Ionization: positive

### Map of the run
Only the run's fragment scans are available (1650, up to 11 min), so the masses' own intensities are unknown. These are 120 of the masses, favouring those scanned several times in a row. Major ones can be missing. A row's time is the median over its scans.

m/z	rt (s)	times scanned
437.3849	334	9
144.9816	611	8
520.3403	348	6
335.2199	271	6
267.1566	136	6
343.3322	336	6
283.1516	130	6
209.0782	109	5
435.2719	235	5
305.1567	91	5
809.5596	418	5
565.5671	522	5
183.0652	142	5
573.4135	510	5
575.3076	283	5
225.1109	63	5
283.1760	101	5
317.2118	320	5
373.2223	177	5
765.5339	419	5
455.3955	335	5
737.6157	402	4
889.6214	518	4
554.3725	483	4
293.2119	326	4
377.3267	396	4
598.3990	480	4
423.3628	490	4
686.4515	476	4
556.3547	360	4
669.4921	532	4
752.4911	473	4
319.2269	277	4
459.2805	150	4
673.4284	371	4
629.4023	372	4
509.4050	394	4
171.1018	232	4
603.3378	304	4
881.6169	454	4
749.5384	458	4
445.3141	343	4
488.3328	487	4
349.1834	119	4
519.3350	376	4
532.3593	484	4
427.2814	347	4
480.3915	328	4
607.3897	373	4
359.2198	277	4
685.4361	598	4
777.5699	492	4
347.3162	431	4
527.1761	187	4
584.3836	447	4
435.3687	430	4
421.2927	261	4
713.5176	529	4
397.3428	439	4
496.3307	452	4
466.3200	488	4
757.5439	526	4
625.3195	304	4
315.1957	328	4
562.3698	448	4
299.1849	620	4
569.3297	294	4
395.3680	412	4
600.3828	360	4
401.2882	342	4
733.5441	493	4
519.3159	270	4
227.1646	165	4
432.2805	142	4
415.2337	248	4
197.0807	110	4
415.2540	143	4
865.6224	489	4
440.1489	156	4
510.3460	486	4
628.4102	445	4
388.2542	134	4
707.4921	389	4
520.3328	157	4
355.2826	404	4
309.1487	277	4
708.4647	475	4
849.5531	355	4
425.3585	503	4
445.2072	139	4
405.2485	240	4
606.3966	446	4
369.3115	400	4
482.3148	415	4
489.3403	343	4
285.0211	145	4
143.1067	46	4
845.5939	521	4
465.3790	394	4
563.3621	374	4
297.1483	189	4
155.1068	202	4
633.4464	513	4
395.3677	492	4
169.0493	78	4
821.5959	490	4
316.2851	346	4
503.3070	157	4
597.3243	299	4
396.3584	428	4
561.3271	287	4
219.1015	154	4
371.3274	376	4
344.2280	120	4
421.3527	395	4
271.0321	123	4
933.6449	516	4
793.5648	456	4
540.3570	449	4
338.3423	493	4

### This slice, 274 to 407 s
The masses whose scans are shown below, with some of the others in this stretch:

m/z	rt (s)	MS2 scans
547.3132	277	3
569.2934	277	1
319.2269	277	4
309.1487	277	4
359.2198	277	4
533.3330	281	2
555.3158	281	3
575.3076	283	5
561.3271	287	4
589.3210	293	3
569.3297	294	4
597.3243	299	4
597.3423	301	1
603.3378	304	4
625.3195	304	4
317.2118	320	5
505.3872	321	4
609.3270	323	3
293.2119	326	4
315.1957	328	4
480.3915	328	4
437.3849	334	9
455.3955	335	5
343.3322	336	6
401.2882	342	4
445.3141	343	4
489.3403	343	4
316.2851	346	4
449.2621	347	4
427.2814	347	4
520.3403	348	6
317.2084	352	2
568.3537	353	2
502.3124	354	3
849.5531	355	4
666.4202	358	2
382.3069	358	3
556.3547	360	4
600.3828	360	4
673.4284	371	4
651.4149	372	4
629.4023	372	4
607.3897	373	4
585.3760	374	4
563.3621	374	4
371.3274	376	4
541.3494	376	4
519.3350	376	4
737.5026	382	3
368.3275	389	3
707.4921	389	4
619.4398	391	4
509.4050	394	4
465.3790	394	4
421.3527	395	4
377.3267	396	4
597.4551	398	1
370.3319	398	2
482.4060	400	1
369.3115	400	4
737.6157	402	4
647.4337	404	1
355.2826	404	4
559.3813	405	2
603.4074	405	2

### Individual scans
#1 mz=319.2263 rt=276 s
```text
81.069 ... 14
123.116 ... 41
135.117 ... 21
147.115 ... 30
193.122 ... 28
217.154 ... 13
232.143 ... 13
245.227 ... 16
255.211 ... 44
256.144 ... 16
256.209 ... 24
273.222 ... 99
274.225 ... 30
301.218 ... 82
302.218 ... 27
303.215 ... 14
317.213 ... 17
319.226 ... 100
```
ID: Losses from the precursor: CH2O2 + H2O to 255.211. Assigned product ions: 255.211 C19H27+, 193.122 C12H17O2+, 135.117 C10H15+, 81.069 C6H9+. Composition C20H31O3+; not identified further.

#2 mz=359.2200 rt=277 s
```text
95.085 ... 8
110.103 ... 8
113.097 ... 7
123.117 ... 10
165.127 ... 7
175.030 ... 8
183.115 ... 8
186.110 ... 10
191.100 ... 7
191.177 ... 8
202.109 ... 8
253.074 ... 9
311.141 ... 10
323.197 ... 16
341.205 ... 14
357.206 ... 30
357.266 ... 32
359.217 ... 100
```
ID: Losses from the precursor: 2 H2O to 323.197. Fragments with one fitting formula: 165.127 C11H17O+, 123.117 C9H15+, 95.085 C7H11+. No formula scored well. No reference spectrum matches.

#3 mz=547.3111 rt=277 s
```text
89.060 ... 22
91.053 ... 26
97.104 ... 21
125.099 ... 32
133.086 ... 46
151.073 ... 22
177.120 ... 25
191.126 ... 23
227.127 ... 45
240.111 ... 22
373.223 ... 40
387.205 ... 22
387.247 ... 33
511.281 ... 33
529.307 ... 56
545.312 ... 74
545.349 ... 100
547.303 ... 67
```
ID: Fragments with one fitting formula: 133.086 C6H13O3+, 89.060 C4H9O2+. Often a marker: 133.086 (polyethylene glycol unit), 89.060 (polyethylene glycol unit); isomers are possible. No formula scored well. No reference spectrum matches.

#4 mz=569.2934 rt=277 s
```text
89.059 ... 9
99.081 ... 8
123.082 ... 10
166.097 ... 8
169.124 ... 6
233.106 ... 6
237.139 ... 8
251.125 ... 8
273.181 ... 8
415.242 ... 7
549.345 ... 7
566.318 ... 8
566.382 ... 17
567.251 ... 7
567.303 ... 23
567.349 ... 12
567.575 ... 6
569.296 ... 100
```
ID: Fragments with one fitting formula: 99.081 C6H11O+, 89.059 C4H9O2+. Often a marker: 89.059 (polyethylene glycol unit); isomers are possible. No formula scored well. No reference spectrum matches.

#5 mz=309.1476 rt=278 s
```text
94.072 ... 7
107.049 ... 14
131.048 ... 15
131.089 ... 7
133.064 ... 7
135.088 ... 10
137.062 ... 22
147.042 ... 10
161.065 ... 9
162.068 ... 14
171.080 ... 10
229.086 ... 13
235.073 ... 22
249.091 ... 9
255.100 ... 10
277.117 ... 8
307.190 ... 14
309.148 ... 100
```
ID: Composition C20H21O3+; not identified further. This scan alone may not settle the call.

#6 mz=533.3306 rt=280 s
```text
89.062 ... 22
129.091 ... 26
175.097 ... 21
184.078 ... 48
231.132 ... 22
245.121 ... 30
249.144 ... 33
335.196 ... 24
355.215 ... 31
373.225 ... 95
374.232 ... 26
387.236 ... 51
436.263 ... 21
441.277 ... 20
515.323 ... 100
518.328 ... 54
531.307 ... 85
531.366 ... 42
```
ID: Best ion formula, uncertain: C27H49O10+. This scan alone may not settle the call.

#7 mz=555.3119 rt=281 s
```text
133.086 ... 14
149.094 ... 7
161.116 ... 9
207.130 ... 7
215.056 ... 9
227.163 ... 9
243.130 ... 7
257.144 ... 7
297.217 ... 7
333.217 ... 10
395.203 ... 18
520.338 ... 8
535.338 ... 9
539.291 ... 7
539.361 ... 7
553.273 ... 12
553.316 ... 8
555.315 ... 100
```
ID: Best ion formula, uncertain: C27H48NaO10+. Another ion of the same compound would help confirm this.

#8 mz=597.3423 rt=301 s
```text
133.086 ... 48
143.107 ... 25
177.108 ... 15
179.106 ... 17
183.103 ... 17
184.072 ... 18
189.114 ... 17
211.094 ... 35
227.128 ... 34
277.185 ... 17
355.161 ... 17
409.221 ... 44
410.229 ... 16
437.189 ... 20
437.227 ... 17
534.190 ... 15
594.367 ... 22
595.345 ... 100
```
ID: Fragments with one fitting formula: 143.107 C8H15O2+, 133.086 C6H13O3+. Often a marker: 133.086 (polyethylene glycol unit); isomers are possible. No formula scored well. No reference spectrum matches.

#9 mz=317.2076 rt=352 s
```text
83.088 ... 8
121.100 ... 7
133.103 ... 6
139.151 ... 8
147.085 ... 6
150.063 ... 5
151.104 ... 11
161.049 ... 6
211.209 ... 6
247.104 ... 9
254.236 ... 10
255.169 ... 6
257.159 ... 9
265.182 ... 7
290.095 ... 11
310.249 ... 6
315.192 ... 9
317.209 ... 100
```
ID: Best ion formula, uncertain: C18H30NaO3+. This scan alone may not settle the call.

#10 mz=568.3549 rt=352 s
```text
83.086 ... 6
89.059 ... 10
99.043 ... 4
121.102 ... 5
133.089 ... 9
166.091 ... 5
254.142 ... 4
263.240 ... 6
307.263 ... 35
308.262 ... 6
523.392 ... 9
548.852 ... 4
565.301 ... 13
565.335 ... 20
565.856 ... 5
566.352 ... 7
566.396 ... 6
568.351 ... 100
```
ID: Fragments with one fitting formula: 89.059 C4H9O2+, 83.086 C6H11+. Often a marker: 89.059 (polyethylene glycol unit); isomers are possible. No formula scored well. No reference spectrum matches.

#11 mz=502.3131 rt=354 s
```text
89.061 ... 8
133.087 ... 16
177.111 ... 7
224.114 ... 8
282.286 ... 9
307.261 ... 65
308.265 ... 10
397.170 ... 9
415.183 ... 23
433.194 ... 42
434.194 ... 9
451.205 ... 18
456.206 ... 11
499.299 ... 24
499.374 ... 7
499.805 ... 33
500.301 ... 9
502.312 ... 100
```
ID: Best ion formula, uncertain: C27H45NNaO6+. This scan alone may not settle the call.

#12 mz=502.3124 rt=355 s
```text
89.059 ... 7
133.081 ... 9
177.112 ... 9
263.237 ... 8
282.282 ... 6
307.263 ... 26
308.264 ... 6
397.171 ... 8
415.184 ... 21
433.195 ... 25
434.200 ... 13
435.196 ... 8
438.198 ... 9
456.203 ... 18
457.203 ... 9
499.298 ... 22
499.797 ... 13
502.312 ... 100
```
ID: Best ion formula, uncertain: C27H45NNaO6+. This scan alone may not settle the call.

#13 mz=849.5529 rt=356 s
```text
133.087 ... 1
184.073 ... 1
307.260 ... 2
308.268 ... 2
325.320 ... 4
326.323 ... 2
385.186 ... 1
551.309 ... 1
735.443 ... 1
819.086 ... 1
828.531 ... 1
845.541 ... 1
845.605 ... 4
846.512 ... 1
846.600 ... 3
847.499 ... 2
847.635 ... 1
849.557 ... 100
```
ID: No formula scored well. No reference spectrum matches.

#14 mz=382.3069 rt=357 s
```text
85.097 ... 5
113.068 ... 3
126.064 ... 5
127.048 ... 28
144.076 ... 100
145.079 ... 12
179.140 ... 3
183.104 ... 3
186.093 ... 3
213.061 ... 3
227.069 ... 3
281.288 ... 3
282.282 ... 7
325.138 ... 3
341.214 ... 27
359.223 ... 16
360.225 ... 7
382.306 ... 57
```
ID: Best ion formula, uncertain: C21H40N3O3+. This scan alone may not settle the call. Estimated probability 0.81.

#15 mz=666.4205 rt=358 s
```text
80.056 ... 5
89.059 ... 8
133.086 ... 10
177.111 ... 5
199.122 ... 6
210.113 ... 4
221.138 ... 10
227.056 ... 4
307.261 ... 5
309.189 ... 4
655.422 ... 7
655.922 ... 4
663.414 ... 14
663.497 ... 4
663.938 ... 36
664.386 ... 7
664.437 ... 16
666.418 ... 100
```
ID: Fragments with one fitting formula: 133.086 C6H13O3+, 89.059 C4H9O2+. Often a marker: 133.086 (polyethylene glycol unit), 89.059 (polyethylene glycol unit); isomers are possible. No formula scored well. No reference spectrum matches.

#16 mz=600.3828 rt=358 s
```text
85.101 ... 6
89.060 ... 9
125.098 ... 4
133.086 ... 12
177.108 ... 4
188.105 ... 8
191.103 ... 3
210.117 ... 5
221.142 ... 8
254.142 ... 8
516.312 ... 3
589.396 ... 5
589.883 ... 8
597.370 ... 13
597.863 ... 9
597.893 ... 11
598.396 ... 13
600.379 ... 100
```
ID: Fragments with one fitting formula: 133.086 C6H13O3+, 89.060 C4H9O2+, 85.101 C6H13+. Often a marker: 133.086 (polyethylene glycol unit), 89.060 (polyethylene glycol unit); isomers are possible. No formula scored well. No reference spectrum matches.

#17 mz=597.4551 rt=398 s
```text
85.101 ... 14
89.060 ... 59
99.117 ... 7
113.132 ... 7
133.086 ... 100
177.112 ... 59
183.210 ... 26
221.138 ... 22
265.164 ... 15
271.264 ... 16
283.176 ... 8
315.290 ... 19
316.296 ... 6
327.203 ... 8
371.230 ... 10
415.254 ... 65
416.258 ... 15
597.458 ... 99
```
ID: Peaks explained: 415.254 C18H39O10+, 177.112 C8H17O4+, 133.086 C6H13O3+, 89.060 C4H9O2+. Ion C31H65O10+, likely [M+H]+ of C31H64O10; structure open. Estimated probability 0.84.
Chance of each structure for C31H64O10 [M+H]+: CCCCCCCCCCCCCOCCOCCOCCOCCOCCOCCOCCOCCOCCO, p=0.35; CCCCCCCCCCC(C)COCCOCCOCCOCCOCCOCCOCCOCCOCCO, p=0.04; CC(C)CCCCCCCCCCOCCOCCOCCOCCOCCOCCOCCOCCOCCO, p=0.04; CCCCCCCC(CCCCC)OCCOCCOCCOCCOCCOCCOCCOCCOCCO, p=0.03; none of these, p=0.54

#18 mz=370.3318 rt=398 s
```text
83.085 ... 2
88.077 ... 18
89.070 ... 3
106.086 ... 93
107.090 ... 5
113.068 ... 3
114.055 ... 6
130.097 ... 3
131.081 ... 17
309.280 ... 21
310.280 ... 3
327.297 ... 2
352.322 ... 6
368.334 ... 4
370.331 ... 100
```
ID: Assigned ions: 352.322 C22H42NO2+, 114.055 C5H8NO2+, 106.086 C4H12NO2+. Tentatively the lipid FA 18:1 amide of diethanolamine (C22H43NO3, [M+H]+). Estimated probability 0.66.

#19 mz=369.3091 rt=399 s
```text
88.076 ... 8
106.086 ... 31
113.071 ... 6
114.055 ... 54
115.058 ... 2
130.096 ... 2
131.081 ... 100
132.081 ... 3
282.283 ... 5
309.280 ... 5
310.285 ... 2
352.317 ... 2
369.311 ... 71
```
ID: Fragments: 131.081 C5H11N2O2+, 114.055 C5H8NO2+. Ion C21H41N2O3+, likely [M+H]+ of C21H40N2O3; structure open. Estimated probability 0.77.
Chance of each structure for C21H40N2O3 [M+H]+: CCCCCCCCCCCCCCCC(=O)NCCN1CCOC1=O (in silico), p=0.19; none of these, p=0.81

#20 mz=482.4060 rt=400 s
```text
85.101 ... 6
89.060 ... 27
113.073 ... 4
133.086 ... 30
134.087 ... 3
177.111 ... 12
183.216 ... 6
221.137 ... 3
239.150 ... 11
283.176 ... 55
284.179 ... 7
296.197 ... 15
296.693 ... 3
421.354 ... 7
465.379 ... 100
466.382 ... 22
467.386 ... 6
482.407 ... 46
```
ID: Losses from the precursor: NH3 to 465.379. Ion C25H56NO7+, likely [M+NH4]+ of C25H52O7; structure open. Estimated probability 0.88. Class: Organooxygen compounds.
Chance of each structure for C25H52O7 [M+NH4]+: CCCCCCCCCCCCCOCCOCCOCCOCCOCCOCCO, p=0.33; CC(C)CCCCCCCCCCOCCOCCOCCOCCOCCOCCO, p=0.15; none of these, p=0.52

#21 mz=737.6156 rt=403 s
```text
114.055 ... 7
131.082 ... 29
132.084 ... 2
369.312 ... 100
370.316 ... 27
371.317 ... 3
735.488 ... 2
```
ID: Elutes with scan 19, and the two masses fit one molecule, C21H40N2O3, as [M+H]+ there and [2M+H]+ here. That would make the ion C42H81N4O6+.

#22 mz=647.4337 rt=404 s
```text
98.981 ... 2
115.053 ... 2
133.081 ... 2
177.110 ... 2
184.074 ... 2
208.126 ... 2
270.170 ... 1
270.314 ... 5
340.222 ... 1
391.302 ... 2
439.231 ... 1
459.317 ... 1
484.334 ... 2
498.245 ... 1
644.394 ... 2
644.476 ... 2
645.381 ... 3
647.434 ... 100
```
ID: No formula scored well. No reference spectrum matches.

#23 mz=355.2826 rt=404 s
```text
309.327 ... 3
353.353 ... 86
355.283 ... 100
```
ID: Best ion formula, uncertain: C21H39O4+. This scan alone may not settle the call.

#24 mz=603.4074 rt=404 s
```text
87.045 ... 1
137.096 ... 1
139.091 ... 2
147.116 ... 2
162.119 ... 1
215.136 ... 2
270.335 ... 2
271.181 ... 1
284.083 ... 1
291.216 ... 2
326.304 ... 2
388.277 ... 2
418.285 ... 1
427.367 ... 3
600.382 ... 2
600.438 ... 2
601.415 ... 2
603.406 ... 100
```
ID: Best ion formula, uncertain: C30H60NaO10+. Another ion of the same compound would help confirm this.

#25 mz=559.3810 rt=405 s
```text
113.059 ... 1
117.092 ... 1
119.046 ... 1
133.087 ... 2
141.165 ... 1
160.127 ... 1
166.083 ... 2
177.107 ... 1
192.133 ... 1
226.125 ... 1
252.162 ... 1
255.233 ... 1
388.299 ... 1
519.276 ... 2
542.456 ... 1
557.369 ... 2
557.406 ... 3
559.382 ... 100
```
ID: Best ion formula, uncertain: C28H56NaO9+. This scan alone may not settle the call.

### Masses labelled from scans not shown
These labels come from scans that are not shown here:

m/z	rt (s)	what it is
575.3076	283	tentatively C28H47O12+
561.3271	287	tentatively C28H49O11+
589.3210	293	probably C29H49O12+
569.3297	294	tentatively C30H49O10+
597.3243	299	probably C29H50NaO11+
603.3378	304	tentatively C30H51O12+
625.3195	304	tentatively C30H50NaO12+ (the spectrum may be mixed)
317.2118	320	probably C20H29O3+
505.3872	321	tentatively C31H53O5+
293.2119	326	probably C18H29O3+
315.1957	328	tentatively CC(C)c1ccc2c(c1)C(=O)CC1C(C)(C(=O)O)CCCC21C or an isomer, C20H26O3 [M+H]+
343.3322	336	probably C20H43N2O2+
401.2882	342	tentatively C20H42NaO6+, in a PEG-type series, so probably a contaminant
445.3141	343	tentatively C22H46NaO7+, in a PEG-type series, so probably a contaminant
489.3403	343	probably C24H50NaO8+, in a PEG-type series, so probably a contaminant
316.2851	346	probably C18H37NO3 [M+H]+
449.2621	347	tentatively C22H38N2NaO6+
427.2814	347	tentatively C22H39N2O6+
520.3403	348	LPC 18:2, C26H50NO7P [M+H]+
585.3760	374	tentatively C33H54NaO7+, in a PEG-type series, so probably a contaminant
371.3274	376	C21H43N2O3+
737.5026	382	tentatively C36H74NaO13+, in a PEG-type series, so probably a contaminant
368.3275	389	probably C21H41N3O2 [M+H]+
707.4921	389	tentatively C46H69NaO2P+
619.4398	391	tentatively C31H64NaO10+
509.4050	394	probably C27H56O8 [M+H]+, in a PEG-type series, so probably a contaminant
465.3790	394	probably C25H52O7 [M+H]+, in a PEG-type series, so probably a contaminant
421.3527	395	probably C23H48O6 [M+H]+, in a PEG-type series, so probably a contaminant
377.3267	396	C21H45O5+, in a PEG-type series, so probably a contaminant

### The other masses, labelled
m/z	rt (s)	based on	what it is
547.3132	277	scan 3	no label
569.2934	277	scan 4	no label
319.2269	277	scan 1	probably C20H31O3+
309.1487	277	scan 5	probably C20H21O3+
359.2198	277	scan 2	no label
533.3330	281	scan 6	tentatively C27H49O10+
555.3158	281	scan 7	tentatively C27H48NaO10+
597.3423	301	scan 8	no label
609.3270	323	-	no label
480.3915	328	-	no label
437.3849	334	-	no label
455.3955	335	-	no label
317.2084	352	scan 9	tentatively C18H30NaO3+
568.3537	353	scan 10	no label
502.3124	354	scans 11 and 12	tentatively C27H45NNaO6+
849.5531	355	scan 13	no label
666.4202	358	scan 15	no label
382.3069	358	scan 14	tentatively C21H40N3O3+
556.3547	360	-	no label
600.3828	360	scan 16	no label
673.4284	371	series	likely an ethoxylated polymer, in a series with steps of C2H4O
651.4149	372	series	likely an ethoxylated polymer, in a series with steps of C2H4O
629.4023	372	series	likely an ethoxylated polymer, in a series with steps of C2H4O
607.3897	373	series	likely an ethoxylated polymer, in a series with steps of C2H4O
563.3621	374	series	likely an ethoxylated polymer, in a series with steps of C2H4O
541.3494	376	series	likely an ethoxylated polymer, in a series with steps of C2H4O
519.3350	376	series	likely an ethoxylated polymer, in a series with steps of C2H4O
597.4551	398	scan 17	probably C31H64O10 [M+H]+
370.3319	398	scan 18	tentatively FA 18:1 amide of diethanolamine, C22H43NO3 [M+H]+, usually a lab contaminant
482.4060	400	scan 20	probably C25H52O7 [M+NH4]+
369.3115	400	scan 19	probably C21H40N2O3 [M+H]+
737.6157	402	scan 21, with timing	probably [2M+H]+ of the molecule that gives 369.3115 (C21H40N2O3)
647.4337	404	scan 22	no label
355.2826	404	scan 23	tentatively C21H39O4+
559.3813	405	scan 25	tentatively C28H56NaO9+
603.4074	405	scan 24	tentatively C30H60NaO10+

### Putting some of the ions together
- At 400 s, 2 masses probably come from one molecule, C21H40N2O3: 369.3115 [M+H]+ and 737.6157 [2M+H]+.